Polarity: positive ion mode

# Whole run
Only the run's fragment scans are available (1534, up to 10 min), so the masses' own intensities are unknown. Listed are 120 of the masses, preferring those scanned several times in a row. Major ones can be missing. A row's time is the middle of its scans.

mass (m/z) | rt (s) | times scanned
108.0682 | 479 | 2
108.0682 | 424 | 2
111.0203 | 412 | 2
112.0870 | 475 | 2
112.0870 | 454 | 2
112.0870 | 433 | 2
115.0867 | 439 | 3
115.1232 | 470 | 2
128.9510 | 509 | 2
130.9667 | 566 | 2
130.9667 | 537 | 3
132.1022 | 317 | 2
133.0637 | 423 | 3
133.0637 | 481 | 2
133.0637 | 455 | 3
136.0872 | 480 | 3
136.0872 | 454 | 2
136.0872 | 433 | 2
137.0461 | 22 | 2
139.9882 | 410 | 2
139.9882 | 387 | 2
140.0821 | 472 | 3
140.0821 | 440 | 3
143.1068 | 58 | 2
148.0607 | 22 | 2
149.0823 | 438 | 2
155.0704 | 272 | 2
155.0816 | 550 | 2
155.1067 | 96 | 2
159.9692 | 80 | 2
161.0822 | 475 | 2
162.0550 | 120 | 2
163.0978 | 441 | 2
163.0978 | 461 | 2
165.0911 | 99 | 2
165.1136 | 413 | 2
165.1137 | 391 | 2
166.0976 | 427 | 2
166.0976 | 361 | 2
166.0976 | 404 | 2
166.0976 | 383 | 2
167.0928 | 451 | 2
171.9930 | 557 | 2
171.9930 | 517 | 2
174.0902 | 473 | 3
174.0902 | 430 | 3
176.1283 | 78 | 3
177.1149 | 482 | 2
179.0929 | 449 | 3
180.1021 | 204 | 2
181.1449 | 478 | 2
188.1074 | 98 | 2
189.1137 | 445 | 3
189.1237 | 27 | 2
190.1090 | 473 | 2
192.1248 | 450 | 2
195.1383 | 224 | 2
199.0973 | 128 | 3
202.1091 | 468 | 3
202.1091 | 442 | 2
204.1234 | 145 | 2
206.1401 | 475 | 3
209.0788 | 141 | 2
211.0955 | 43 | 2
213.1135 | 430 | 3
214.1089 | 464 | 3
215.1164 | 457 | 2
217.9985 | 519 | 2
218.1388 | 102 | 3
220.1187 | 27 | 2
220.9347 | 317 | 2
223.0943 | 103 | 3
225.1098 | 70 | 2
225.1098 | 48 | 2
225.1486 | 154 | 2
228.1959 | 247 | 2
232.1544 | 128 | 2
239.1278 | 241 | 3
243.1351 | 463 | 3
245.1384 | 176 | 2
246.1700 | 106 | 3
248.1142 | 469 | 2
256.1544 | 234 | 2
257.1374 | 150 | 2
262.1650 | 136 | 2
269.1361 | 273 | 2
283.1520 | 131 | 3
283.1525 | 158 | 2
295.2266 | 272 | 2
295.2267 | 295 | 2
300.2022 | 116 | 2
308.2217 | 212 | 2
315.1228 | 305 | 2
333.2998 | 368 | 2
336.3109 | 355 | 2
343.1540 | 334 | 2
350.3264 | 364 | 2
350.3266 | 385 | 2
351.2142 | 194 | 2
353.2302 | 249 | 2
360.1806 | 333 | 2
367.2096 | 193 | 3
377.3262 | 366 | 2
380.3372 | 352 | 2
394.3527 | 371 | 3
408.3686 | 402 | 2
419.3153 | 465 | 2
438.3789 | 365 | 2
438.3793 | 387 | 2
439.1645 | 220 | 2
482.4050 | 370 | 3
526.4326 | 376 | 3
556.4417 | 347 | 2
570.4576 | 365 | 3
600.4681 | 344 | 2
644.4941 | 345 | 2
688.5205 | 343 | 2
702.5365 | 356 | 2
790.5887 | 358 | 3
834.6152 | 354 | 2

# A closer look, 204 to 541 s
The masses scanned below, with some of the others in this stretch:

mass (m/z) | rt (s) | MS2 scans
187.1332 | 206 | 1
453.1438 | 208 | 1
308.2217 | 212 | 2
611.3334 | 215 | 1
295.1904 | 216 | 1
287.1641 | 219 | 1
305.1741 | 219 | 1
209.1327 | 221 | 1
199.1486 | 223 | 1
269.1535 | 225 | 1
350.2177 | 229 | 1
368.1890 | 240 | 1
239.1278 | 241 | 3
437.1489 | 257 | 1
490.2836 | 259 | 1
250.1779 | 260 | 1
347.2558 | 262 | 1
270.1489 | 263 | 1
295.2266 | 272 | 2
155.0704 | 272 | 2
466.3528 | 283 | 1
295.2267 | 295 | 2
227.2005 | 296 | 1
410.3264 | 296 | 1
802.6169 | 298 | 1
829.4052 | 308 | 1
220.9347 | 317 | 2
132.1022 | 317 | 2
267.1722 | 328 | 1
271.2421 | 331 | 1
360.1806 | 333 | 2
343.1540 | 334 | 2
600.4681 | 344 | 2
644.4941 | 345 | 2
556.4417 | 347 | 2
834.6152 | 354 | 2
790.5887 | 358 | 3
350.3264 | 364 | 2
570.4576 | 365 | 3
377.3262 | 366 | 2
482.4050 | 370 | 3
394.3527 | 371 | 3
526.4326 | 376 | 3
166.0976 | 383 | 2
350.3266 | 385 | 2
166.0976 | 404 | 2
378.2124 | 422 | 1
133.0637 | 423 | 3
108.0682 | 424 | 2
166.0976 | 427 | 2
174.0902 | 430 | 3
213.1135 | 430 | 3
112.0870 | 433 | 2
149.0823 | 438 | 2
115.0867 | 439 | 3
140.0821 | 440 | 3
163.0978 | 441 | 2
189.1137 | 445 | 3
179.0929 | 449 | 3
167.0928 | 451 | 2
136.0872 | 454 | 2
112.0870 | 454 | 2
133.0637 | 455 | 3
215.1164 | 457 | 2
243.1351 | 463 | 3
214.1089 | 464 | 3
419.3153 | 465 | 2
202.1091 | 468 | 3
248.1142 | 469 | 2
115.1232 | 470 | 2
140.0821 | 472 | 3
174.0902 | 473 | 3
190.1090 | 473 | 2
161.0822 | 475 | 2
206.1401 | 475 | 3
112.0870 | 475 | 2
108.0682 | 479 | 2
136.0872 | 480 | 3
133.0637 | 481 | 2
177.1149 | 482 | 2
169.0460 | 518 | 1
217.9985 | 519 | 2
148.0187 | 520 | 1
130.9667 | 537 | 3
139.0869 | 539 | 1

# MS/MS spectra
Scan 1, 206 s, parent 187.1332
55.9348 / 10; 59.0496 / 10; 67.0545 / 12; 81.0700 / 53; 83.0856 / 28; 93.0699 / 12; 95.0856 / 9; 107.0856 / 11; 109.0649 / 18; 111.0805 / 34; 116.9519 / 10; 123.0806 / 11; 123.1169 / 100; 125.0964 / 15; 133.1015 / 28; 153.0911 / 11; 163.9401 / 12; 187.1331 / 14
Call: Composition C10H19O3+; not identified further.
Annotated peaks: 59.0496: C3H7O+; 67.0545: C5H7+; 81.0700: C6H9+; 83.0856: C6H11+; 93.0699: C7H9+; 95.0856: C7H11+ (C3H8O3 lost); 107.0856: C8H11+; 109.0649: C7H9O+; 111.0805: C7H11O+ (C3H8O2 lost); 123.0806: C8H11O+; 123.1169: C9H15+ (CH2O2 + H2O lost); 125.0964: C8H13O+ (C2H6O2 lost); 133.1015: C10H13+ (3 H2O lost); 153.0911: C9H13O2+; 187.1331: C10H19O3+ precursor

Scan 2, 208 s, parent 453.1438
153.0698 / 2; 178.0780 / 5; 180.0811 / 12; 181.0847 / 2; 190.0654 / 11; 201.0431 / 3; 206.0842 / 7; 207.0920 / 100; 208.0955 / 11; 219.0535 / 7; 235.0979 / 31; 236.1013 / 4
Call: Composition C22H22ClN6O3+; not identified further.
Annotated peaks: 180.0811: C13H10N+; 190.0654: C14H8N+; 207.0920: C14H11N2+; 219.0535: C8H12ClN2O3+; 235.0979: C14H11N4+

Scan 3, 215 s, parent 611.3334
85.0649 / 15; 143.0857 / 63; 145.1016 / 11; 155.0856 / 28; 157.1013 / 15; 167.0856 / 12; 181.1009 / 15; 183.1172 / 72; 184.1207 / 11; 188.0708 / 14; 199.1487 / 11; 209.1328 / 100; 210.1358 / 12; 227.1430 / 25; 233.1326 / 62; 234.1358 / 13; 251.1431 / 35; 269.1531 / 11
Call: Fragments with one fitting formula: 157.1013 C12H13+, 155.0856 C12H11+, 145.1016 C11H13+, 143.0857 C11H11+, 85.0649 C5H9O+. Candidate ion formulas, none certain: C34H47N2O8+ 0.25. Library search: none.

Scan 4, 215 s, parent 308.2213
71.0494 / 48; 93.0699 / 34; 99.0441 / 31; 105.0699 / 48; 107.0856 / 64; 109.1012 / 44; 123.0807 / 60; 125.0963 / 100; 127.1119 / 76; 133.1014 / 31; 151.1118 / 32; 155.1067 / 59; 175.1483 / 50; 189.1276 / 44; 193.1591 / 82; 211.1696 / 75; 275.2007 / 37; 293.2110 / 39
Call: Tentative composition C18H30NO3+.
Annotated peaks: 71.0494: C4H7O+; 93.0699: C7H9+; 99.0441: C5H7O2+; 105.0699: C8H9+; 107.0856: C8H11+; 109.1012: C8H13+; 123.0807: C8H11O+; 125.0963: C8H13O+; 127.1119: C8H15O+; 133.1014: C10H13+; 151.1118: C10H15O+; 155.1067: C9H15O2+; 175.1483: C13H19+; 189.1276: C13H17O+; 193.1591: C13H21O+; 211.1696: C13H23O2+ (C5H7NO lost)

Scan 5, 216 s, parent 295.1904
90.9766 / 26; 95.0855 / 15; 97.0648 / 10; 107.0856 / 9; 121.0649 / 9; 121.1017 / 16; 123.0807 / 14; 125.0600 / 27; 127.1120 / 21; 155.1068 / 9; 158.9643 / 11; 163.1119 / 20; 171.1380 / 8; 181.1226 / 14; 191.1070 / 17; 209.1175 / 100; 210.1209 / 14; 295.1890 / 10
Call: Composition C17H27O4+; not identified further.
Annotated peaks: 95.0855: C7H11+; 97.0648: C6H9O+; 107.0856: C8H11+; 121.0649: C8H9O+; 121.1017: C9H13+; 123.0807: C8H11O+; 125.0600: C7H9O2+; 127.1120: C8H15O+; 155.1068: C9H15O2+; 163.1119: C11H15O+; 171.1380: C10H19O2+; 181.1226: C11H17O2+; 191.1070: C12H15O2+; 209.1175: C12H17O3+ (C5H10O lost); 295.1890: C17H27O4+ precursor

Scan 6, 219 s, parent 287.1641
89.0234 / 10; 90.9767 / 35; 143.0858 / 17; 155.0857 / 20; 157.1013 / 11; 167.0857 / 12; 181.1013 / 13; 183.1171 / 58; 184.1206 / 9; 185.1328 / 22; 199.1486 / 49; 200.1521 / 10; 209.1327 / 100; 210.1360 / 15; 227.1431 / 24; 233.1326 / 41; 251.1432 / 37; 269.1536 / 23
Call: Composition C18H23O3+; not identified further.
Annotated peaks: 89.0234: C3H5O3+; 143.0858: C11H11+; 155.0857: C12H11+; 157.1013: C12H13+; 167.0857: C13H11+; 181.1013: C14H13+; 183.1171: C14H15+; 185.1328: C14H17+; 199.1486: C15H19+ (C3H4O3 lost); 209.1327: C16H17+ (C2H6O3 lost); 227.1431: C16H19O+ (C2H4O2 lost); 233.1326: C18H17+ (3 H2O lost); 251.1432: C18H19O+ (2 H2O lost); 269.1536: C18H21O2+ (H2O lost)

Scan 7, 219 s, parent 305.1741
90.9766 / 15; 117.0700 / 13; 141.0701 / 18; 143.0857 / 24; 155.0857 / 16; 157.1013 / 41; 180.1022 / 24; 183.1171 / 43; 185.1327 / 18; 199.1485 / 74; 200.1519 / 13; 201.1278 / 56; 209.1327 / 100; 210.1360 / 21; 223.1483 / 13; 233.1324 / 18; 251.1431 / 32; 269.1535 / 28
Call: C18H25O4+; most likely C18H24O4 as [M+H]+. No structure assigned.
Annotated peaks: 117.0700: C9H9+; 141.0701: C11H9+; 143.0857: C11H11+; 155.0857: C12H11+; 157.1013: C12H13+; 183.1171: C14H15+; 185.1327: C14H17+; 199.1485: C15H19+; 201.1278: C14H17O+; 209.1327: C16H17+; 223.1483: C17H19+; 233.1324: C18H17+; 251.1431: C18H19O+ (3 H2O lost); 269.1535: C18H21O2+ (2 H2O lost)

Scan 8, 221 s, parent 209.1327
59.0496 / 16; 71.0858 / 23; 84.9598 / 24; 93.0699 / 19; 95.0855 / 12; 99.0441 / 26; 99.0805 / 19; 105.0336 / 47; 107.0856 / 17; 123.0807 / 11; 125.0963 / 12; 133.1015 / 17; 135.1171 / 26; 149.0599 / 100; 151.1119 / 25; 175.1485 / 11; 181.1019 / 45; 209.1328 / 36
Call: Composition C16H17+; not identified further. A better scan would help confirm this. Some main peaks are unassigned, so the spectrum may be mixed.

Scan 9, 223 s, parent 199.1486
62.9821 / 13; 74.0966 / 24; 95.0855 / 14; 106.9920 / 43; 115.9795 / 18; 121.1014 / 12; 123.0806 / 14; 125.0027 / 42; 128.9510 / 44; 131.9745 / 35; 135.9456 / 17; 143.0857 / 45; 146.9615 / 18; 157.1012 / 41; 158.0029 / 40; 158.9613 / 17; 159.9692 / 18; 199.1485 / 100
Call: Mass differences fit C3H6 to 157.1012, C4H8 to 143.0857, C6H6 to 121.1014. Fragments with one fitting formula: 157.1012 C12H13+, 143.0857 C11H11+, 121.1014 C9H13+, 95.0855 C7H11+. No formula scored well. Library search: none.

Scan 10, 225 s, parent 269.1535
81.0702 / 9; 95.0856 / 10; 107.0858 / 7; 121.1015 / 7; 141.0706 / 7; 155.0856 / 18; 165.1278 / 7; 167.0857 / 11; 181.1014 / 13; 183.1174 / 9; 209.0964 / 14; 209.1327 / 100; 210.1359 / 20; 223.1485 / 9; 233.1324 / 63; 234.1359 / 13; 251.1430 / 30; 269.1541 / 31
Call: Composition C18H21O2+; not identified further.
Annotated peaks: 81.0702: C6H9+; 95.0856: C7H11+; 107.0858: C8H11+; 121.1015: C9H13+; 141.0706: C11H9+; 155.0856: C12H11+; 165.1278: C11H17O+; 167.0857: C13H11+; 181.1014: C14H13+ (C4H8O2 lost); 183.1174: C14H15+ (C4H6O2 lost); 209.0964: C15H13O+ (C3H8O lost); 209.1327: C16H17+ (C2H4O2 lost); 223.1485: C17H19+ (CH2O2 lost); 233.1324: C18H17+ (2 H2O lost); 251.1430: C18H19O+ (H2O lost); 269.1541: C18H21O2+ precursor

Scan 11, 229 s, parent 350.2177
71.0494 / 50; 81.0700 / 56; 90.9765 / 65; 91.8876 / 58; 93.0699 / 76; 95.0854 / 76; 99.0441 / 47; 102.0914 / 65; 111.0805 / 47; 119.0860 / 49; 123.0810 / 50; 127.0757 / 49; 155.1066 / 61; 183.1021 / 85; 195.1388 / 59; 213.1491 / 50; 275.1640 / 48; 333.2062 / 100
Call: Composition C16H32NO7+; not identified further. This ion alone may not settle the call.
Annotated peaks: 71.0494: C4H7O+; 81.0700: C6H9+; 93.0699: C7H9+; 95.0854: C7H11+; 99.0441: C5H7O2+; 102.0914: C5H12NO+; 111.0805: C7H11O+; 119.0860: C9H11+; 123.0810: C8H11O+; 127.0757: C7H11O2+; 155.1066: C9H15O2+; 183.1021: C10H15O3+; 213.1491: C12H21O3+

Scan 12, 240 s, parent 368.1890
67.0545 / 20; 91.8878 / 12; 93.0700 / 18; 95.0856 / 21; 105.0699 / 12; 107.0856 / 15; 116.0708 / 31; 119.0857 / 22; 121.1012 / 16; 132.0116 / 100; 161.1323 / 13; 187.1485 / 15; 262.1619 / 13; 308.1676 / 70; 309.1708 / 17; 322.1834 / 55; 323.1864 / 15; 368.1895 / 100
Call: C19H30NO4S+; most likely C19H29NO4S as [M+H]+. No structure assigned.
Annotated peaks: 67.0545: C5H7+; 93.0700: C7H9+; 95.0856: C7H11+; 105.0699: C8H9+; 107.0856: C8H11+; 116.0708: C5H10NO2+; 119.0857: C9H11+; 121.1012: C9H13+; 132.0116: C4H6NO2S+; 161.1323: C12H17+; 187.1485: C14H19+; 262.1619: C16H24NS+; 308.1676: C17H26NO2S+ (C2H4O2 lost); 322.1834: C18H28NO2S+ (CH2O2 lost); 368.1895: C19H30NO4S+ precursor

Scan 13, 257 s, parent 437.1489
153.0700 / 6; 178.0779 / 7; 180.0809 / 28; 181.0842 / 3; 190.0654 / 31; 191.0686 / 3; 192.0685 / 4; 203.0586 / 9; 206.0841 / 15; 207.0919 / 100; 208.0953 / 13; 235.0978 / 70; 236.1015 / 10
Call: Losartan carboxylic acid, C22H21ClN6O2, [M+H]+, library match (level 2). SMILES CCCCc1nc(Cl)c(C(=O)O)n1Cc1ccc(-c2ccccc2-c2nn[nH]n2)cc1 Regioisomers cannot be ruled out by MS2. Compound class: Benzene and substituted derivatives.
Annotated peaks: 153.0700: C12H9+; 180.0809: C13H10N+; 190.0654: C14H8N+; 203.0586: C8H12ClN2O2+ (piece *n1c(CCCC)nc(Cl)c1C(=O)O); 206.0841: C14H10N2+•; 207.0919: C14H11N2+; 235.0978: C14H11N4+ (piece *Cc1ccc(-c2ccccc2-c2nn[nH]n2)cc1)

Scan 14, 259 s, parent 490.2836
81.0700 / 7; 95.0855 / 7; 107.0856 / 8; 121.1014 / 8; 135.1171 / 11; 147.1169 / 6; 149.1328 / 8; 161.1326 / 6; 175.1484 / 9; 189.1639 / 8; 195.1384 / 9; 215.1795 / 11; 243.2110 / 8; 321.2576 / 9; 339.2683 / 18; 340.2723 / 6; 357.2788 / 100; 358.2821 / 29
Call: Composition C24H44NO7S+; not identified further.

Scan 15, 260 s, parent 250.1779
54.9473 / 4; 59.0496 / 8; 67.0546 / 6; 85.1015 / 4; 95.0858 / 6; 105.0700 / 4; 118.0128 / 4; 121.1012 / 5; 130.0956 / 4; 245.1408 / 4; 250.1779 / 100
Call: Composition C13H25NNaO2+; not identified further. This ion alone may not settle the call.
Annotated peaks: 59.0496: C3H7O+; 67.0546: C5H7+; 85.1015: C6H13+; 95.0858: C7H11+; 105.0700: C8H9+; 121.1012: C9H13+; 250.1779: C13H25NNaO2+ precursor

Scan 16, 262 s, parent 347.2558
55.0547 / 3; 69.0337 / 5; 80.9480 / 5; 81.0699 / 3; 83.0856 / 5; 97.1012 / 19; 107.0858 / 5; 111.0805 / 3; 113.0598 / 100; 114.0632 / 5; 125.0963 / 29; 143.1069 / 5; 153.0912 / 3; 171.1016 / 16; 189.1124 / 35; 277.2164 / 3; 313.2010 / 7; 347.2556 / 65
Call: Fragments with one fitting formula: 171.1016 C9H15O3+, 125.0963 C8H13O+, 113.0598 C6H9O2+, 97.1012 C7H13+, 83.0856 C6H11+. No formula scored well. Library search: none.

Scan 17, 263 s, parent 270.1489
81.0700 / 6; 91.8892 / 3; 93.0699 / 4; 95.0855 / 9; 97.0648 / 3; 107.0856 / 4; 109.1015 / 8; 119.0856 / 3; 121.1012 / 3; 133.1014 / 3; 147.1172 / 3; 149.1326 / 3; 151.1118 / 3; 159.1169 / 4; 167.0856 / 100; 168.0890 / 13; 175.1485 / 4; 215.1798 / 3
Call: Composition C17H20NO2+; not identified further.
Annotated peaks: 81.0700: C6H9+; 93.0699: C7H9+; 95.0855: C7H11+; 109.1015: C8H13+; 167.0856: C13H11+

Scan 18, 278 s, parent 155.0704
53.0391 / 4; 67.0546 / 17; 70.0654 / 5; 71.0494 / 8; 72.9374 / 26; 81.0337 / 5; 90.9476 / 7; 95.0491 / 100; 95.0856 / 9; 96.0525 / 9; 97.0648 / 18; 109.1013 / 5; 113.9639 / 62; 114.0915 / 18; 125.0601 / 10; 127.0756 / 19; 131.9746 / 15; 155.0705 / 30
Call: C8H11O3+; most likely C8H10O3 as [M+H]+. No structure assigned.
Annotated peaks: 53.0391: C4H5+; 67.0546: C5H7+ (C3H4O3 lost); 71.0494: C4H7O+ (C4H4O2 lost); 81.0337: C5H5O+ (C3H6O2 lost); 95.0491: C6H7O+ (C2H4O2 lost); 97.0648: C6H9O+ (C2H2O2 lost); 125.0601: C7H9O2+ (CH2O lost); 127.0756: C7H11O2+ (CO lost); 155.0705: C8H11O3+ precursor

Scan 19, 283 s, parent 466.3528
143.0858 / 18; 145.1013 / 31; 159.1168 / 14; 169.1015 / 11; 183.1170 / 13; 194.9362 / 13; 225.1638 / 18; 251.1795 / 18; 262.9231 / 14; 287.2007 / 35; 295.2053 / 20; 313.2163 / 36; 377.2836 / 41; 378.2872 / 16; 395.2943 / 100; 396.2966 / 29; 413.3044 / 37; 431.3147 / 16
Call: C27H48NO5+; most likely C27H44O5 as [M+NH4]+. No structure assigned. Likely class: Steroids and steroid derivatives.
Chance of each structure for C27H44O5 [M+NH4]+: 3alpha,12alpha-Dihydroxy-7-oxo-5beta-cholestan-26-oic acid, CC(CCCC(C)C1CCC2C3C(=O)CC4CC(O)CCC4(C)C3CC(O)C12C)C(=O)O (0.15); CC1(C)CCC(C(C)(O)C2CCC3(O)C4=CCC5CC(O)C(O)CC5(C)C4CCC23C)O1 (0.04); other (0.81)
Annotated peaks: 143.0858: C11H11+; 145.1013: C11H13+; 159.1168: C12H15+; 169.1015: C13H13+; 183.1170: C14H15+; 225.1638: C17H21+; 251.1795: C19H23+; 377.2836: C27H37O+; 395.2943: C27H39O2+; 413.3044: C27H41O3+ (2 H2O + NH3 lost); 431.3147: C27H43O4+ (H2O + NH3 lost)

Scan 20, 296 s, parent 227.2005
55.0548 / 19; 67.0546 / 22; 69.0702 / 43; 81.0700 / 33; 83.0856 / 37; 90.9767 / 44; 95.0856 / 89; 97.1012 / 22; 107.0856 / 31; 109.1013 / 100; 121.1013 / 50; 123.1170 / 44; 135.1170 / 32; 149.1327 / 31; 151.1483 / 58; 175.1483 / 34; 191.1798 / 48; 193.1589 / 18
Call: C14H27O2+; most likely C14H26O2 as [M+H]+. No structure assigned.
Annotated peaks: 55.0548: C4H7+; 67.0546: C5H7+; 69.0702: C5H9+; 81.0700: C6H9+; 83.0856: C6H11+; 95.0856: C7H11+; 97.1012: C7H13+; 107.0856: C8H11+; 109.1013: C8H13+; 121.1013: C9H13+; 123.1170: C9H15+; 149.1327: C11H17+; 151.1483: C11H19+ (C3H8O2 lost); 175.1483: C13H19+; 191.1798: C14H23+ (2 H2O lost); 193.1589: C13H21O+

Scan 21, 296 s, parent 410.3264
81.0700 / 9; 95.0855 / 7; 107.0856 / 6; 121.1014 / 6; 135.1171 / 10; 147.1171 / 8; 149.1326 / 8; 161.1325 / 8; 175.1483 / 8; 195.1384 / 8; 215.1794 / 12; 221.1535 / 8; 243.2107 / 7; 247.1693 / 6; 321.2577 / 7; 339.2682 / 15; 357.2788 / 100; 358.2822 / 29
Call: C24H40O4, seen as [M+NH4]+. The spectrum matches Deoxycholic acid, CC(CCC(=O)O)C1CCC2C3CCC4CC(O)CCC4(C)C3CC(O)C12C (MSI level 2). Could also be ChenoDeoxyCholic acid (CC(CCC(=O)O)C1CCC2C3C(O)CC4CC(O)CCC4(C)C3CCC12C). Belongs to Lipids and lipid-like molecules > Steroids and steroid derivatives.
Annotated peaks: 81.0700: C6H9+; 95.0855: C7H11+; 107.0856: C8H11+; 121.1014: C9H13+; 135.1171: C10H15+; 147.1171: C11H15+; 149.1326: C11H17+; 161.1325: C12H17+; 175.1483: C13H19+; 195.1384: C12H19O2+; 215.1794: C16H23+; 221.1535: C14H21O2+; 321.2577: C24H33+; 339.2682: C24H35O+; 357.2788: C24H37O2+ (2 H2O + NH3 lost)

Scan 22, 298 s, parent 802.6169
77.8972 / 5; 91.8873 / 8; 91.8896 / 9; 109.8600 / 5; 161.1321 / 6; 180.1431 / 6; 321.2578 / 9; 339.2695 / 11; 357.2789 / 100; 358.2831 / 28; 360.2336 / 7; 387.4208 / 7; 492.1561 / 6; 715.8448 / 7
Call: Elutes with scan 21, and together they fit one molecule, C24H40O4, as [M+NH4]+ there and [2M+NH4]+ here. So this ion is probably C48H84NO8+.
Annotated peaks: 161.1321: C12H17+; 321.2578: C24H33+; 339.2695: C24H35O+; 357.2789: C24H37O2+; 360.2336: C25H30NO+

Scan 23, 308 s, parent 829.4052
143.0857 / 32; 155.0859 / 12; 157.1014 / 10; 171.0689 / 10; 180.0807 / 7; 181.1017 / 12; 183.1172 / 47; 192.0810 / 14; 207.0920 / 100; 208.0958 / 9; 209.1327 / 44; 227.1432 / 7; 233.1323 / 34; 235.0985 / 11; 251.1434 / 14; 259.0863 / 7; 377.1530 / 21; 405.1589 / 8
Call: Fragments with one fitting formula: 157.1014 C12H13+, 155.0859 C12H11+, 143.0857 C11H11+. No formula scored well. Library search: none.

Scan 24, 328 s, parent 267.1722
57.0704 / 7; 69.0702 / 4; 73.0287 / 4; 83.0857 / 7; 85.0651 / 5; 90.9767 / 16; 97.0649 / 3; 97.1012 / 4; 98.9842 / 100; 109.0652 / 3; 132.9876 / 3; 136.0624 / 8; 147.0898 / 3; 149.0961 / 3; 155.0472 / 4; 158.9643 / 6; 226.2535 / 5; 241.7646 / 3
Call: Tentatively Tributyl phosphate, CCCCOP(=O)(OCCCC)OCCCC (C12H27O4P, [M+H]+). Likely class: Organic phosphoric acids and derivatives.
Chance of each structure for C12H27O4P [M+H]+: Tributyl phosphate, CCCCOP(=O)(OCCCC)OCCCC (0.59); Triisobutyl phosphate, CC(C)COP(=O)(OCC(C)C)OCC(C)C (0.06); other (0.35)
Annotated peaks: 57.0704: C4H9+; 69.0702: C5H9+; 83.0857: C6H11+; 85.0651: C5H9O+; 97.1012: C7H13+; 98.9842: H4O4P+

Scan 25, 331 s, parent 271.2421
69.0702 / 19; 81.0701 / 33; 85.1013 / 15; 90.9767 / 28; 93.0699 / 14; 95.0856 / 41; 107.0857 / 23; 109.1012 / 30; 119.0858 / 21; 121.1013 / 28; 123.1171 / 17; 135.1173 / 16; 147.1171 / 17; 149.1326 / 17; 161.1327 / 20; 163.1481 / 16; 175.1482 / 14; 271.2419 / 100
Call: Composition C20H31+; not identified further.
Annotated peaks: 69.0702: C5H9+; 81.0701: C6H9+; 85.1013: C6H13+; 93.0699: C7H9+; 95.0856: C7H11+; 107.0857: C8H11+; 109.1012: C8H13+; 119.0858: C9H11+; 121.1013: C9H13+; 123.1171: C9H15+; 135.1173: C10H15+; 147.1171: C11H15+; 149.1326: C11H17+; 161.1327: C12H17+; 163.1481: C12H19+; 175.1482: C13H19+ (C7H12 lost); 271.2419: C20H31+ precursor

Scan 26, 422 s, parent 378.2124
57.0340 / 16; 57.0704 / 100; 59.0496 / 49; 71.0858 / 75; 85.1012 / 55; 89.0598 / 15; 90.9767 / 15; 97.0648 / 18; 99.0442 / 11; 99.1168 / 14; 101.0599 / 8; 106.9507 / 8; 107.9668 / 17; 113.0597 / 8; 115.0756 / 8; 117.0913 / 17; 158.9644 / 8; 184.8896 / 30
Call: Tentative composition C17H32NO8+. A better scan would help confirm this.
Annotated peaks: 57.0340: C3H5O+; 57.0704: C4H9+; 59.0496: C3H7O+; 71.0858: C5H11+; 85.1012: C6H13+; 89.0598: C4H9O2+; 97.0648: C6H9O+; 99.0442: C5H7O2+; 99.1168: C7H15+; 101.0599: C5H9O2+; 113.0597: C6H9O2+; 115.0756: C6H11O2+; 117.0913: C6H13O2+

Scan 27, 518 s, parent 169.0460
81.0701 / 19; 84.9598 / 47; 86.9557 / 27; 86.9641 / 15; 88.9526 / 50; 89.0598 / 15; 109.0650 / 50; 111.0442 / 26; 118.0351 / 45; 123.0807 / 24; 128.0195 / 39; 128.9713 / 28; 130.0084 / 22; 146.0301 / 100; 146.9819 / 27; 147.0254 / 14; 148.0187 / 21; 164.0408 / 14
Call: Fragments with one fitting formula: 89.0598 C4H9O2+. Possible markers: 89.0598 (polyethylene glycol unit). No formula scored well. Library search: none.

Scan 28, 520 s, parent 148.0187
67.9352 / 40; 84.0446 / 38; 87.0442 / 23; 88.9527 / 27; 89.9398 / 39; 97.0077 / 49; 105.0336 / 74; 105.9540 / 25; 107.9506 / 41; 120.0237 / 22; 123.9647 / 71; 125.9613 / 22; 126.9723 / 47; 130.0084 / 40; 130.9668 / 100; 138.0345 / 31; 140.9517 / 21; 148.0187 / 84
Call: Likely inorganic or metal-containing ion.

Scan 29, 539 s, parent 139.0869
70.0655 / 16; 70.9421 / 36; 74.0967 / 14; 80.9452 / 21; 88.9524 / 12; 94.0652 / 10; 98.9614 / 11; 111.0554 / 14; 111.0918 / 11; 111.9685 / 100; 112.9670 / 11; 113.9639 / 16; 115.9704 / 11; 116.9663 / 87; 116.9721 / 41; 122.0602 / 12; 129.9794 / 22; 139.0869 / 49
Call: Tentative composition C7H11N2O+. This spectrum alone may not be enough to confirm it. Some main peaks are unassigned, so the spectrum may be mixed.

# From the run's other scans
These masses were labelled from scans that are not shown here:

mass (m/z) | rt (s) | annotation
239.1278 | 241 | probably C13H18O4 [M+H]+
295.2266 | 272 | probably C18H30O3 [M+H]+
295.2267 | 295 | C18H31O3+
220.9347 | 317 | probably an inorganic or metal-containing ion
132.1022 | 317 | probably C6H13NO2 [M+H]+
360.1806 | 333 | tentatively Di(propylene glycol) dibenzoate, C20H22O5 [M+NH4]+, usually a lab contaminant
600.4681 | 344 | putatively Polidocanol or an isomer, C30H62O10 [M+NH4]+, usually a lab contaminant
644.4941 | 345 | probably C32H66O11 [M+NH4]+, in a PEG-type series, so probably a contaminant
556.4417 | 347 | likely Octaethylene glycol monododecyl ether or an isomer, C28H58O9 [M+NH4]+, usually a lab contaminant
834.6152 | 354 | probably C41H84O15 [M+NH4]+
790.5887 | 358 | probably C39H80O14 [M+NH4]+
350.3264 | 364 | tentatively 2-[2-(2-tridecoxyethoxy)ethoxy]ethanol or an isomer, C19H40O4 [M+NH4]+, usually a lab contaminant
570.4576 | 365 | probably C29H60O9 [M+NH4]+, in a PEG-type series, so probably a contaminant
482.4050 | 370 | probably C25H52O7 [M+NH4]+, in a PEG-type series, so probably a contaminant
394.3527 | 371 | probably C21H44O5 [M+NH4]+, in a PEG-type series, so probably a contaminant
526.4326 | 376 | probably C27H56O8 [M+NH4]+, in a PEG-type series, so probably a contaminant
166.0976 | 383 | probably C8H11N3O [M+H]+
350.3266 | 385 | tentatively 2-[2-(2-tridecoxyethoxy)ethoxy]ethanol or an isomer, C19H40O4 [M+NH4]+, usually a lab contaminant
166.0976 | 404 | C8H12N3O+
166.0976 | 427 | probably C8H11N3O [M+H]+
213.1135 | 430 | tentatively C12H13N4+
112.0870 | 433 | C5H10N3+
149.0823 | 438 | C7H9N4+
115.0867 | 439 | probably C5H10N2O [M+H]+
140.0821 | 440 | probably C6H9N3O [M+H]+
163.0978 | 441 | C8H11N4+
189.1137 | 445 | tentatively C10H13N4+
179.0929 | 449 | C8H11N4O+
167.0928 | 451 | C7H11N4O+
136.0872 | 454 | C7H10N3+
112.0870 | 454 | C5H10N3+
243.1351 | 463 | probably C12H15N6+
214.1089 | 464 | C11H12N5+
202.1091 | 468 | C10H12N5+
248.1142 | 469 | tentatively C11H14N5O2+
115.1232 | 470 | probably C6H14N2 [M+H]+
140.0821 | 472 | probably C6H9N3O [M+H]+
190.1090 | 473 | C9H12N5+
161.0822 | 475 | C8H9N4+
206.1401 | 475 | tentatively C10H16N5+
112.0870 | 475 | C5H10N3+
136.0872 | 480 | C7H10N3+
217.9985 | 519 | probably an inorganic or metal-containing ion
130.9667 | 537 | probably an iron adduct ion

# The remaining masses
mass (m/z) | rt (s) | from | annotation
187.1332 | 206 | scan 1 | C10H19O3+
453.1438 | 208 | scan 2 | C22H22ClN6O3+
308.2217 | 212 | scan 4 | tentatively C18H30NO3+
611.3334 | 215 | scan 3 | unknown
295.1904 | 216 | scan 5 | C17H27O4+
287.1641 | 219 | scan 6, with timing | probably [M+H-H2O]+ of the molecule that gives 305.1741 (C18H24O4)
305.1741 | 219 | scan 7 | probably C18H24O4 [M+H]+
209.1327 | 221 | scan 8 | probably C16H17+ (the spectrum may be mixed)
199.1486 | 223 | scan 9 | unknown
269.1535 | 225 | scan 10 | C18H21O2+
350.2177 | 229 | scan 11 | probably C16H32NO7+
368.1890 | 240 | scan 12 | probably C19H29NO4S [M+H]+
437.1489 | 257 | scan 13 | putatively Losartan carboxylic acid, C22H21ClN6O2 [M+H]+
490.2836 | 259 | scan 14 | probably C24H44NO7S+
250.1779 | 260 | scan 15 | probably C13H25NNaO2+
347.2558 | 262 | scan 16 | unknown
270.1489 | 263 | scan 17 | C17H20NO2+
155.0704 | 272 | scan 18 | probably C8H10O3 [M+H]+
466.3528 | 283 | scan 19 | probably C27H44O5 [M+NH4]+
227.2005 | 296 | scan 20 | probably C14H26O2 [M+H]+
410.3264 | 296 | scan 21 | putatively Deoxycholic acid or an isomer, C24H40O4 [M+NH4]+
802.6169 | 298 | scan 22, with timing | probably [2M+NH4]+ of the molecule that gives 410.3264 (putatively Deoxycholic acid or an isomer)
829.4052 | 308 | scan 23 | unknown
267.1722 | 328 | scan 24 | tentatively Tributyl phosphate, C12H27O4P [M+H]+, usually a lab contaminant
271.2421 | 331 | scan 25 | C20H31+
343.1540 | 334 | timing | probably [M+H]+ of the molecule that gives 360.1806 (tentatively Di(propylene glycol) dibenzoate), usually a lab contaminant
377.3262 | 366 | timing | probably [M+H]+ of the molecule that gives 394.3527 (C21H44O5), in a PEG-type series, so probably a contaminant
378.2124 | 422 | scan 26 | tentatively C17H32NO8+
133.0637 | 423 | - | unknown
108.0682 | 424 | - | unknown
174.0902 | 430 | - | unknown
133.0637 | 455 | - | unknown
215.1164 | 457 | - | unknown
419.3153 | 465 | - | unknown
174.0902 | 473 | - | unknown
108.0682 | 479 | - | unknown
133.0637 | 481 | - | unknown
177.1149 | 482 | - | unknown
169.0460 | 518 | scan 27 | unknown
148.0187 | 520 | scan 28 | probably an inorganic or metal-containing ion
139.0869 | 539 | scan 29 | tentatively C7H11N2O+ (the spectrum may be mixed)

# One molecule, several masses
- At 219 s, 2 masses probably come from one molecule, C18H24O4: 305.1741 [M+H]+ and 287.1641 [M+H-H2O]+.
- At 296 s, 2 masses probably come from one molecule, putatively Deoxycholic acid or an isomer (C24H40O4): 410.3264 [M+NH4]+ and 802.6169 [2M+NH4]+.
- At 333 s, 2 masses probably come from one molecule, tentatively Di(propylene glycol) dibenzoate (C20H22O5), usually a lab contaminant: 360.1806 [M+NH4]+ and 343.1540 [M+H]+.
- At 371 s, 2 masses probably come from one molecule, C21H44O5, in a PEG-type series, so probably a contaminant: 394.3527 [M+NH4]+ and 377.3262 [M+H]+.